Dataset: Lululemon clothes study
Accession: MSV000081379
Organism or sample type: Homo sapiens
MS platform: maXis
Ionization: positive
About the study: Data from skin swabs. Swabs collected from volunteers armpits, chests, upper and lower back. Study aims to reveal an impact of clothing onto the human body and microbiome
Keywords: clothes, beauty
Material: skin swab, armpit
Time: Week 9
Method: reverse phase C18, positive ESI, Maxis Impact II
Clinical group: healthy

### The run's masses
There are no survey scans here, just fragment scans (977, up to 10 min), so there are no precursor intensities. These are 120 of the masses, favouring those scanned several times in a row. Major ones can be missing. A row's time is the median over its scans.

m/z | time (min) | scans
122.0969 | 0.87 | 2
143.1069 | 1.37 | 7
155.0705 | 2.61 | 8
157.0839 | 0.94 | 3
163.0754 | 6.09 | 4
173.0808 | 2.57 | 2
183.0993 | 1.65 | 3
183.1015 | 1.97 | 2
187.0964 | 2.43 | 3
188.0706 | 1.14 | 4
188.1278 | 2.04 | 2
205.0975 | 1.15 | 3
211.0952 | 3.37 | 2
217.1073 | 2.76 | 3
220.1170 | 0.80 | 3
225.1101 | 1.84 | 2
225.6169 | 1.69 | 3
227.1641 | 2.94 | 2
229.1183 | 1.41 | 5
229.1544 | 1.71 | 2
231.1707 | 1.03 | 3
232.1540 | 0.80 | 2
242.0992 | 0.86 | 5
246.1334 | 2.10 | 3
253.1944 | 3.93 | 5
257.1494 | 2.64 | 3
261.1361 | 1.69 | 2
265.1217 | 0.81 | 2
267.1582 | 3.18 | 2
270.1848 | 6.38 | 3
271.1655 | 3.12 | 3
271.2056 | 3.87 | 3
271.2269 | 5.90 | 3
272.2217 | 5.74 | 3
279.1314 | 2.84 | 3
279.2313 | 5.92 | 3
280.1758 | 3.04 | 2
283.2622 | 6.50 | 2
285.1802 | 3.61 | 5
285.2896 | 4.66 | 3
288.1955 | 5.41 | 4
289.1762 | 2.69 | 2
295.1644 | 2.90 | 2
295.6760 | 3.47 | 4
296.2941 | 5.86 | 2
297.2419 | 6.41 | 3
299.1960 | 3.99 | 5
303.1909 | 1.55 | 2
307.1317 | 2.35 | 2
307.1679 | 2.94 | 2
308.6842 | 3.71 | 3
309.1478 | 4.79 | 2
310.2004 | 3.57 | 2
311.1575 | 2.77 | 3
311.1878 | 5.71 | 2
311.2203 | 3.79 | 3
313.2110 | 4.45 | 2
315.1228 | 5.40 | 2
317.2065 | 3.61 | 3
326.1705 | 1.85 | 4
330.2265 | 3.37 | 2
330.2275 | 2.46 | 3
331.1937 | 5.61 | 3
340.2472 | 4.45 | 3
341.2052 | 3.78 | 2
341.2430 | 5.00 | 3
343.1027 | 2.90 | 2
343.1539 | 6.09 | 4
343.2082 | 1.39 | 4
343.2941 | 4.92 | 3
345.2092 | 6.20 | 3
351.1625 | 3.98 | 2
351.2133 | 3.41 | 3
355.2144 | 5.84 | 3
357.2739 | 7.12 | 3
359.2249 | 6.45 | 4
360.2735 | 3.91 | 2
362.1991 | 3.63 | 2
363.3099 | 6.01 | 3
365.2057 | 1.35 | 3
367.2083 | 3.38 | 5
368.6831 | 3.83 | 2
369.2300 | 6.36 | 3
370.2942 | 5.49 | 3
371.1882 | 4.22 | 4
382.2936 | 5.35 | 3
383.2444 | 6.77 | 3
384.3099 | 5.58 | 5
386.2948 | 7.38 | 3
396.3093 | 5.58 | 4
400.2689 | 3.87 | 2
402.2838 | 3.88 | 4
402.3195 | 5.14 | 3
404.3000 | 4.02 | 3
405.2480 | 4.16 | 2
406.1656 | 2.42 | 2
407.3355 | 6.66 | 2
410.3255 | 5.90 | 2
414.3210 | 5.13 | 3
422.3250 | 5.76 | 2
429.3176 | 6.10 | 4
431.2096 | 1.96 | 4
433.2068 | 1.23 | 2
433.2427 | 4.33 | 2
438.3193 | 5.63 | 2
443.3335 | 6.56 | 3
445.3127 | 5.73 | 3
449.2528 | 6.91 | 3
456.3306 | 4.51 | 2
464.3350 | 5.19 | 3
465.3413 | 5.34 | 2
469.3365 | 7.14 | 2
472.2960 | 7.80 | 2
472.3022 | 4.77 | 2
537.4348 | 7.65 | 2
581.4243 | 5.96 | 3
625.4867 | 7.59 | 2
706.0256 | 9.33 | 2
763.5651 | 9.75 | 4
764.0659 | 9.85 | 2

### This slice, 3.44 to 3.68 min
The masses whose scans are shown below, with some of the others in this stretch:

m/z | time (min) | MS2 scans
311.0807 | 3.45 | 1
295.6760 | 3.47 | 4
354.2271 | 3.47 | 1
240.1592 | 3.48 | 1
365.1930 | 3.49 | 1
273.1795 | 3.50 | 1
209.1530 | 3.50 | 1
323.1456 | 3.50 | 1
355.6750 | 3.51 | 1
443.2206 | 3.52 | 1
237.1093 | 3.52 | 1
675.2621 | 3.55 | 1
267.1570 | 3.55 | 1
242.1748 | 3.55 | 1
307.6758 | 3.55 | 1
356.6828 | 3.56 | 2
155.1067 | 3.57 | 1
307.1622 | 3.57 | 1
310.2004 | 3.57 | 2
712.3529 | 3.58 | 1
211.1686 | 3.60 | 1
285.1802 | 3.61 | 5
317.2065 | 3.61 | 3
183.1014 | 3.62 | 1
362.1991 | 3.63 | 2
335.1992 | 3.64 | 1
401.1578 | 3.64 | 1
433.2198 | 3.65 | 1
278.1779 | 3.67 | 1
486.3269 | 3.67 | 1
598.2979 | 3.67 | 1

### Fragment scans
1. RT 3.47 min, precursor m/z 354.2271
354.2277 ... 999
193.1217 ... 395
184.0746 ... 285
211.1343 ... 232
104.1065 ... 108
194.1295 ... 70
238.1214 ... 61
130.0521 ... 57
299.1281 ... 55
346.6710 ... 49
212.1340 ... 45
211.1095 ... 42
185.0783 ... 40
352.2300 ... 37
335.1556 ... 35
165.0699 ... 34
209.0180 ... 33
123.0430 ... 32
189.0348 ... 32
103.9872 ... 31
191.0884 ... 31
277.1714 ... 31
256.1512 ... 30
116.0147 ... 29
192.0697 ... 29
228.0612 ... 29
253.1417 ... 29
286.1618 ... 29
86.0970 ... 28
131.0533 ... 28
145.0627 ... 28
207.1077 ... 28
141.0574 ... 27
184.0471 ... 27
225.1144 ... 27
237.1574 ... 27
Low-mass fragments fit 104.1065 C5H14NO+, 86.0970 C5H12N+. Commonly read as 104.1065 (choline), though other structures fit.

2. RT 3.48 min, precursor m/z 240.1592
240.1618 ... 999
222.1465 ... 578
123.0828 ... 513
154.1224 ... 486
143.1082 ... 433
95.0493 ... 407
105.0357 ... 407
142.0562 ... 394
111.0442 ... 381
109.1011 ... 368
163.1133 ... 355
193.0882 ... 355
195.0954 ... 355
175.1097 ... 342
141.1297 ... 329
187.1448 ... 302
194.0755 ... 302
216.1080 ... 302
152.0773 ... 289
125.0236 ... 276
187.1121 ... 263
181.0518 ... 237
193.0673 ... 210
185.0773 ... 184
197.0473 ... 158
Tentative composition C13H22NO3+.

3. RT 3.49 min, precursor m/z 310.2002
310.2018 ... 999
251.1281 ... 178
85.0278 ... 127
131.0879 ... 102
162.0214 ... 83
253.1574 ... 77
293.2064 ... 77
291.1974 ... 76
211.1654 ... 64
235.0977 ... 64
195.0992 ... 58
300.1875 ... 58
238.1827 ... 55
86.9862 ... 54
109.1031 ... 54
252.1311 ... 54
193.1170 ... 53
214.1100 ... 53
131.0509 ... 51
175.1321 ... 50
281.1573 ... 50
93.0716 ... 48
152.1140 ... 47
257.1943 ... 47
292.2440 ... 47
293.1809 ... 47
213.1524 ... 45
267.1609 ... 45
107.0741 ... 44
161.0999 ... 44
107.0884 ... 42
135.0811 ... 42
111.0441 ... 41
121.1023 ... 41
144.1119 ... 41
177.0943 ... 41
Tentative composition C17H28NO4+. A better scan would help confirm this.

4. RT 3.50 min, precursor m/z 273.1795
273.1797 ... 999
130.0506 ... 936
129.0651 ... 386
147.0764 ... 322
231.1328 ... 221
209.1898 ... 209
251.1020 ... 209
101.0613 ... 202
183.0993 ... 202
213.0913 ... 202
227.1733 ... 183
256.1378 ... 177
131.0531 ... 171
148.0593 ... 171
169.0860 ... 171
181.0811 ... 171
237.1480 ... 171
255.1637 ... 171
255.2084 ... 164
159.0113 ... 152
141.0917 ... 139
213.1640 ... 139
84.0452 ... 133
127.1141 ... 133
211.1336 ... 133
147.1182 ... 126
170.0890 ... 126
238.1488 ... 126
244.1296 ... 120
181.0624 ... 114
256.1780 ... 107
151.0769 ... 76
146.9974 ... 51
[M+H]+ of C13H24N2O4; a weak lead is N-octanoylglutamine, CCCCCCCC(=O)NC(CCC(N)=O)C(=O)O or something close to it. Confidence 0.58. Class: Carboxylic acids and derivatives.
Chance of each structure for C13H24N2O4 [M+H]+: N-octanoylglutamine, CCCCCCCC(=O)NC(CCC(N)=O)C(=O)O (0.41); other (0.59)
Fragment ions: 273.1797 C13H25N2O4+ precursor; 231.1328 C10H19N2O4+ (loss of C3H6); 227.1733 C12H23N2O2+ (loss of CH2O2); 211.1336 C12H19O3+ (loss of CH6N2O); 169.0860 C9H13O3+ (loss of C4H12N2O); 148.0593 C5H10NO4+ (loss of C8H15N); 147.1182 C11H15+; 147.0764 C5H11N2O3+ (loss of C8H14O); 141.0917 C8H13O2+ (loss of C5H12N2O2); 130.0506 C5H8NO3+ (loss of C8H17NO); 129.0651 C5H9N2O2+ (loss of C8H16O2); 101.0613 C5H9O2+ (loss of C8H16N2O2); 84.0452 C4H6NO+ (loss of C9H19NO3)

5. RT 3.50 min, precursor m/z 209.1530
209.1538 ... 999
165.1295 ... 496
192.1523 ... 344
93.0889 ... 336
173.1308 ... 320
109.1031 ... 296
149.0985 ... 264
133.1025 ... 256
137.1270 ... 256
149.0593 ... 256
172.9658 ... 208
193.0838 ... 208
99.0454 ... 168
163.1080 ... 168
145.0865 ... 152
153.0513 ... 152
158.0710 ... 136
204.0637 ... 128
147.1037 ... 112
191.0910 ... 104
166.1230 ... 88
Ion formula C13H21O2+; adduct and structure open. A better scan would help confirm this.

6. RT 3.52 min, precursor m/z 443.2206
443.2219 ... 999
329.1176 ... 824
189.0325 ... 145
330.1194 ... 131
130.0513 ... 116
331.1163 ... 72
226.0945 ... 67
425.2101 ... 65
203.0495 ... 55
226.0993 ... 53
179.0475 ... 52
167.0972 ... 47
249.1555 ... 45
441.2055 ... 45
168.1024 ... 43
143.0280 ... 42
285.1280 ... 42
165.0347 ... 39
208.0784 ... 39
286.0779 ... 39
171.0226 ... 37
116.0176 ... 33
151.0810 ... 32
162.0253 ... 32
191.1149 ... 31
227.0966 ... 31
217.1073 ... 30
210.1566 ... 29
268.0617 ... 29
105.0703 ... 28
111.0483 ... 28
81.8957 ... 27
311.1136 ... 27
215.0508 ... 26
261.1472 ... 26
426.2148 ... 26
Unassigned.

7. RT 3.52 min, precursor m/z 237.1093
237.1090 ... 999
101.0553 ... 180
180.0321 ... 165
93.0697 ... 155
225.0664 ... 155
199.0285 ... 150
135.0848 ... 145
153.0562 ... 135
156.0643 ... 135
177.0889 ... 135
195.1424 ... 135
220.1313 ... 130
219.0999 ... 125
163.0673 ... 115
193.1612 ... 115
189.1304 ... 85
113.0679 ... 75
Tentative composition C11H18NaO4+. This ion alone may not settle the call.

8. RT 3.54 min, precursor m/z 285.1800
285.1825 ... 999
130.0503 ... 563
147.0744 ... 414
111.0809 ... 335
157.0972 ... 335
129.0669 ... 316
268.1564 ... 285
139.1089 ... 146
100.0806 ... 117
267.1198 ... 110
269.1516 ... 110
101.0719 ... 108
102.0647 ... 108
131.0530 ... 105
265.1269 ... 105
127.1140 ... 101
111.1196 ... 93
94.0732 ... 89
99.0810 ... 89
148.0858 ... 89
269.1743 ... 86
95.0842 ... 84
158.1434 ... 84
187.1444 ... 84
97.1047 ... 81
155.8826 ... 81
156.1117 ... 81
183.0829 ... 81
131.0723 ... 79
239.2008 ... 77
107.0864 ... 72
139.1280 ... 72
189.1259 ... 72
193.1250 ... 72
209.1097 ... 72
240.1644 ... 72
Ion C14H25N2O4+, likely [M+H]+ of C14H24N2O4; structure open. Confidence 0.83. Class: Carboxylic acids and derivatives.
Fragment ions: 285.1825 C14H25N2O4+ precursor; 269.1516 C13H21N2O4+ (loss of CH4); 268.1564 C14H22NO4+ (loss of NH3); 189.1259 C13H17O+; 187.1444 C9H19N2O2+ (loss of C5H6O2); 157.0972 C7H13N2O2+ (loss of C7H12O2); 130.0503 C5H8NO3+ (loss of C9H17NO); 129.0669 C5H9N2O2+ (loss of C9H16O2); 111.0809 C7H11O+ (loss of C7H14N2O3); 107.0864 C8H11+ (loss of C6H14N2O4); 101.0719 C4H9N2O+ (loss of C10H16O3); 99.0810 C6H11O+ (loss of C8H14N2O3); 95.0842 C7H11+ (loss of C7H14N2O4)

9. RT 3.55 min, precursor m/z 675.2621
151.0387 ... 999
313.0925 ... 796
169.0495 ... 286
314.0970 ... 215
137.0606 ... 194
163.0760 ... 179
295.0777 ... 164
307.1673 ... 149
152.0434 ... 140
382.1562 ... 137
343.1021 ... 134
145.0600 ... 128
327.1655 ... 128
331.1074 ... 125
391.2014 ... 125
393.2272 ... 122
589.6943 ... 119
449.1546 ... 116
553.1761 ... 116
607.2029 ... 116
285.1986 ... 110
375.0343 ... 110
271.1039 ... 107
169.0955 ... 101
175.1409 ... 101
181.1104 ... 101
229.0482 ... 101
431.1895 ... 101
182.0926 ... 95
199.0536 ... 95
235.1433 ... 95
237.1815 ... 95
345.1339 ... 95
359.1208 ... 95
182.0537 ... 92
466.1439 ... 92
Tentative composition C34H43O14+. Confidence 0.62.
Chance of each structure for C34H42O14 [M+H]+: COc1cc(CC(CO)C(CO)Cc2ccc(OC3OC(COC(=O)c4ccc(O)c(OC)c4)C(O)C(O)C3O)c(OC)c2)ccc1O (0.19); other (0.81)
Fragment ions: 607.2029 C29H35O14+ (loss of C5H8); 449.1546 C26H25O7+; 393.2272 C22H33O6+; 375.0343 C17H11O10+; 359.1208 C12H23O12+; 345.1339 C19H21O6+; 343.1021 C15H19O9+; 327.1655 C13H27O9+; 313.0925 C14H17O8+; 307.1673 C21H23O2+; 295.0777 C21H11O2+; 271.1039 C9H19O9+; 229.0482 C13H9O4+; 169.0495 C8H9O4+; 163.0760 C10H11O2+; 151.0387 C8H7O3+; 137.0606 C8H9O2+

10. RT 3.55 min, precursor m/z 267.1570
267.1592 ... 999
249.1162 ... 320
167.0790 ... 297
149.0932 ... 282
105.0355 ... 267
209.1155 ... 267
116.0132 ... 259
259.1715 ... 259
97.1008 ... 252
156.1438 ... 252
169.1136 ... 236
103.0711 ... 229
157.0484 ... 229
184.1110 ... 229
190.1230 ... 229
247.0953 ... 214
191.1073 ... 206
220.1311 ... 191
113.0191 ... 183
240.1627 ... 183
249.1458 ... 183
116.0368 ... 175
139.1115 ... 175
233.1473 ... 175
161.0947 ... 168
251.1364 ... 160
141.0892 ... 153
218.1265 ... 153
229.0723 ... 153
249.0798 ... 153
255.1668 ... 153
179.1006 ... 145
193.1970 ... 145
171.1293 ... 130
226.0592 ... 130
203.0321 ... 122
Ion formula C15H23O4+; adduct and structure open. A better scan would help confirm this. Much of the strong signal is not assigned to this ion.

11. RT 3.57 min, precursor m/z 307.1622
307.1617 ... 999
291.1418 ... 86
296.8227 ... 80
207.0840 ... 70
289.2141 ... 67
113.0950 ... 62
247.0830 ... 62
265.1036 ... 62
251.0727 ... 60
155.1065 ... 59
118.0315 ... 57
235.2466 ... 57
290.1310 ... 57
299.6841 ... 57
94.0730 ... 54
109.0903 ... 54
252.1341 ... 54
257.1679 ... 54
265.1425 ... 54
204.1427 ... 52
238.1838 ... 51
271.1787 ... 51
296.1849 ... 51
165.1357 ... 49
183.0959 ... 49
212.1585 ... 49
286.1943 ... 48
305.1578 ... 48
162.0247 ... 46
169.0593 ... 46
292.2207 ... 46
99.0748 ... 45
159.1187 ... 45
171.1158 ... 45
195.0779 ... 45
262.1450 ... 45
Appears at about the same time as scan 8, and the two masses fit one molecule, C14H24N2O4, as [M+H]+ there and [M+Na]+ here. The ion is then C14H24N2NaO4+.

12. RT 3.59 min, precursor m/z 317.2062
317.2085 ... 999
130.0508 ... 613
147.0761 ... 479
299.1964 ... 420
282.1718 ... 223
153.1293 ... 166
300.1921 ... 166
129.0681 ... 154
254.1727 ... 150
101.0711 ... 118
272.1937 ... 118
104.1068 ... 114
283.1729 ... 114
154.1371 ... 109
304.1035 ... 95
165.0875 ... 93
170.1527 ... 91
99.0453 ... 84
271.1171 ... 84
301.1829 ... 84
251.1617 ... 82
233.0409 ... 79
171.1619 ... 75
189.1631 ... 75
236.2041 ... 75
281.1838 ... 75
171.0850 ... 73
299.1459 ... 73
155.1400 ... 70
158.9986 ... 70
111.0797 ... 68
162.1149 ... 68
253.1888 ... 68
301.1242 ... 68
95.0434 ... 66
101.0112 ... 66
Ion C15H29N2O5+, likely [M+H]+ of C15H28N2O5; structure open. Confidence 0.81. Class: Carboxylic acids and derivatives.
Fragment ions: 317.2085 C15H29N2O5+ precursor; 299.1964 C15H27N2O4+ (loss of H2O); 282.1718 C15H24NO4+ (loss of H2O + NH3); 281.1838 C15H25N2O3+ (loss of 2 H2O); 254.1727 C14H24NO3+ (loss of CH5NO2); 253.1888 C14H25N2O2+ (loss of CH2O2 + H2O); 189.1631 C14H21+; 170.1527 C10H20NO+ (loss of C5H9NO4); 165.0875 C5H13N2O4+ (loss of C10H16O); 153.1293 C10H17O+ (loss of C5H12N2O4); 147.0761 C5H11N2O3+ (loss of C10H18O2); 130.0508 C5H8NO3+ (loss of C10H21NO2); 129.0681 C10H9+; 111.0797 C7H11O+; 104.1068 C5H14NO+; 101.0711 C4H9N2O+; 99.0453 C5H7O2+

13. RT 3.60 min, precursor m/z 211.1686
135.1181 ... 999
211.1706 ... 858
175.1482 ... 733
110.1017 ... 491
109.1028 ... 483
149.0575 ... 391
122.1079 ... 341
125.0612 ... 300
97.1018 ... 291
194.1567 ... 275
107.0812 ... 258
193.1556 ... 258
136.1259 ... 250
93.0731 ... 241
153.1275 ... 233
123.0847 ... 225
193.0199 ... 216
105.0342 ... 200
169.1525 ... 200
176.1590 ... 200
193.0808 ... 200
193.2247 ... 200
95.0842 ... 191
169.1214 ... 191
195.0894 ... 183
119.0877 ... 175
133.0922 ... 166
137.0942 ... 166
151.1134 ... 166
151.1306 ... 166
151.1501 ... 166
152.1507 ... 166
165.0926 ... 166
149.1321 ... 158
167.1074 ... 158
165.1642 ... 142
Ion formula C13H23O2+; adduct and structure open.

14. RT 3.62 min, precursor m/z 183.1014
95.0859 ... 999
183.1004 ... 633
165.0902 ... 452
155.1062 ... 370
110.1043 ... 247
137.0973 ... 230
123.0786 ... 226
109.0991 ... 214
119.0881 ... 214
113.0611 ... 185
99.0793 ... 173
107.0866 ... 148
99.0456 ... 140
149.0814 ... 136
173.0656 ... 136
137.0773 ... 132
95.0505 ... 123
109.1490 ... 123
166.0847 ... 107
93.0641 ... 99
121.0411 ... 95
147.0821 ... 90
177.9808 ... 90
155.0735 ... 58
Ion C10H15O3+, likely [M+H]+ of C10H14O3; structure open. Confidence 0.72.
Chance of each structure for C10H14O3 [M+H]+: C=C1C(O)CC2OC(=O)C1C2(C)C (0.05); 3-acetyl-5-ethyl-4,5-dimethylfuran-2-one, CCC1(C)OC(=O)C(C(C)=O)=C1C (0.05); 3-oxaspiro[5.5]undecane-2,4-dione, O=C1CC2(CCCCC2)CC(=O)O1 (0.03); other (0.87)
Fragment ions: 183.1004 C10H15O3+ precursor; 165.0902 C10H13O2+ (loss of H2O); 155.1062 C9H15O2+ (loss of CO); 147.0821 C10H11O+ (loss of 2 H2O); 137.0973 C9H13O+ (loss of CH2O2); 123.0786 C8H11O+ (loss of C2H4O2); 113.0611 C6H9O2+ (loss of C4H6O); 107.0866 C8H11+ (loss of C2H4O3); 99.0793 C6H11O+ (loss of C4H4O2); 99.0456 C5H7O2+ (loss of C5H8O); 95.0859 C7H11+ (loss of C3H4O3); 95.0505 C6H7O+ (loss of C4H8O2)

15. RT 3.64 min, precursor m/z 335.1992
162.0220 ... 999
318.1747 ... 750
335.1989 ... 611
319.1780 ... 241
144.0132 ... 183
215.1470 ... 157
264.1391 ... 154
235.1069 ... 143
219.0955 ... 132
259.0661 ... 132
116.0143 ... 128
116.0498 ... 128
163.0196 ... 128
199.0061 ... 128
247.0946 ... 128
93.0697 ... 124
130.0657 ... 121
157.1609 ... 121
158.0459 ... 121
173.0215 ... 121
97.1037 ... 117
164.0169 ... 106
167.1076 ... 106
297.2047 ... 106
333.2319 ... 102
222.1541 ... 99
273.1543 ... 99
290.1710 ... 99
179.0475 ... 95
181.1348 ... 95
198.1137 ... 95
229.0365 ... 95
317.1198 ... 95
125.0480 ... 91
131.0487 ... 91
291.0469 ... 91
Mass differences fit NH3 to 318.1747. Tentative formulas, best first: C15H31N2O4S+ 0.66. If right, neutral C15H30N2O4S, [M+H]+. Assuming C15H31N2O4S+: assigned product ions: 318.1747 C15H28NO4S+, 273.1543 C14H25O3S+, 222.1541 C10H24NO2S+, 219.0955 C12H15N2S+, 215.1470 C12H23OS+, 198.1137 C10H16NO3+, 181.1348 C10H17N2O+, 167.1076 C10H15O2+, 164.0169 C8H6NOS+, 162.0220 C5H8NO3S+, 158.0459 C6H8NO4+, 144.0132 C5H6NO2S+, 131.0487 C9H7O+, 130.0657 C9H8N+, 116.0498 C8H6N+, 93.0697 C7H9+.

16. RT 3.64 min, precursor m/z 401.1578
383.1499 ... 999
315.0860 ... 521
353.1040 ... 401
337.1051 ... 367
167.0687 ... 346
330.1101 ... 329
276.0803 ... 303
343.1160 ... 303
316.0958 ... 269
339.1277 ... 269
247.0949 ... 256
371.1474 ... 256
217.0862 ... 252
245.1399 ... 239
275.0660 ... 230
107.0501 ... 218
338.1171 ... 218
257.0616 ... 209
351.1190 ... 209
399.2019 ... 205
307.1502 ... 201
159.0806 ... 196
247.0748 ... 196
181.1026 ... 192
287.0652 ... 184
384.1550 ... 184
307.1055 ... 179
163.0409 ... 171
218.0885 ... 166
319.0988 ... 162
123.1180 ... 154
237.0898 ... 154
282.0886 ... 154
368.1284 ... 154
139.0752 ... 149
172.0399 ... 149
Tentative composition C22H25O7+. Confidence 0.74.
Fragment ions: 383.1499 C22H23O6+ (loss of H2O); 371.1474 C21H23O6+ (loss of CH2O); 353.1040 C20H17O6+; 351.1190 C21H19O5+; 343.1160 C19H19O6+ (loss of C3H6O); 337.1051 C20H17O5+; 319.0988 C20H15O4+; 315.0860 C17H15O6+ (loss of C5H10O); 247.0949 C14H15O4+ (loss of C8H10O3); 237.0898 C16H13O2+ (loss of C6H12O5); 217.0862 C13H13O3+ (loss of C9H12O4); 181.1026 C14H13+; 167.0687 C9H11O3+; 163.0409 C9H7O3+; 159.0806 C11H11O+; 139.0752 C8H11O2+; 123.1180 C9H15+; 107.0501 C7H7O+

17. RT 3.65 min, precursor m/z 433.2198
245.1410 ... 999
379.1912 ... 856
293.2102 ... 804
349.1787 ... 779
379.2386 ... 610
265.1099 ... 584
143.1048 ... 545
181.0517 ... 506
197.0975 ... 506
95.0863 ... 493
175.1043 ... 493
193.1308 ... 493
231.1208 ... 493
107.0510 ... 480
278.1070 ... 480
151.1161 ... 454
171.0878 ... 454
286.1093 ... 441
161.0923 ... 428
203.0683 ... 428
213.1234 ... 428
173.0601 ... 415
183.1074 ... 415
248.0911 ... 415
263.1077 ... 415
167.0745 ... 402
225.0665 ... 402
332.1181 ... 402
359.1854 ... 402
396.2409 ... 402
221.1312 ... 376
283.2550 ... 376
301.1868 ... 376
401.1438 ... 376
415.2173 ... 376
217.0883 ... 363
Tentative composition C24H33O7+. A better scan would help confirm this. Much of the strong signal is not assigned to this ion.

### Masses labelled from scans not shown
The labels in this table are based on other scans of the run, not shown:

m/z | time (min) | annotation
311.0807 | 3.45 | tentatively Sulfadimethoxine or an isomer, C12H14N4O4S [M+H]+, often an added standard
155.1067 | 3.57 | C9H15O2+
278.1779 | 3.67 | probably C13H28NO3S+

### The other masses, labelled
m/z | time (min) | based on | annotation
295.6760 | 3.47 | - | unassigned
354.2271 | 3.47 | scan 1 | unassigned
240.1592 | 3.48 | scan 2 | tentatively C13H22NO3+
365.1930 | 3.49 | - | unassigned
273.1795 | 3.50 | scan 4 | tentatively N-octanoylglutamine or an isomer, C13H24N2O4 [M+H]+
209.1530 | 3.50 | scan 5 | probably C13H21O2+
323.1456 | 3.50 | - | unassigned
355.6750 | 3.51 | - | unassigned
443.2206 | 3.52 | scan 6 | unassigned
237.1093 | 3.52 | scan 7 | tentatively C11H18NaO4+
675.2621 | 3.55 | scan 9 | tentatively C34H43O14+
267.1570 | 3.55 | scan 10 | probably C15H23O4+ (the spectrum may be mixed)
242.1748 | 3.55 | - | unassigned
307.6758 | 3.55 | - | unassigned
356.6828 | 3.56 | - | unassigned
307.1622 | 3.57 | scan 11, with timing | probably [M+Na]+ of the molecule that gives 285.1802 (C14H24N2O4)
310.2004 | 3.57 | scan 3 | tentatively C17H28NO4+
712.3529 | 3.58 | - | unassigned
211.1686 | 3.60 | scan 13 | probably C13H23O2+
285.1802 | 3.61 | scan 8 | probably C14H24N2O4 [M+H]+
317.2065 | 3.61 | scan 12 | probably C15H28N2O5 [M+H]+
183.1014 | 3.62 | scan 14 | probably C10H14O3 [M+H]+
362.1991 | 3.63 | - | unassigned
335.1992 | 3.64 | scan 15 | unassigned
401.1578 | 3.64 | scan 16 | tentatively C22H25O7+
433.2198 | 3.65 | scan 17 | tentatively C24H33O7+ (the spectrum may be mixed)
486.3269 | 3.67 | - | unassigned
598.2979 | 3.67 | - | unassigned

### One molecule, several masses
- At 3.61 min, 2 masses probably come from one molecule, C14H24N2O4: 285.1802 [M+H]+ and 307.1622 [M+Na]+.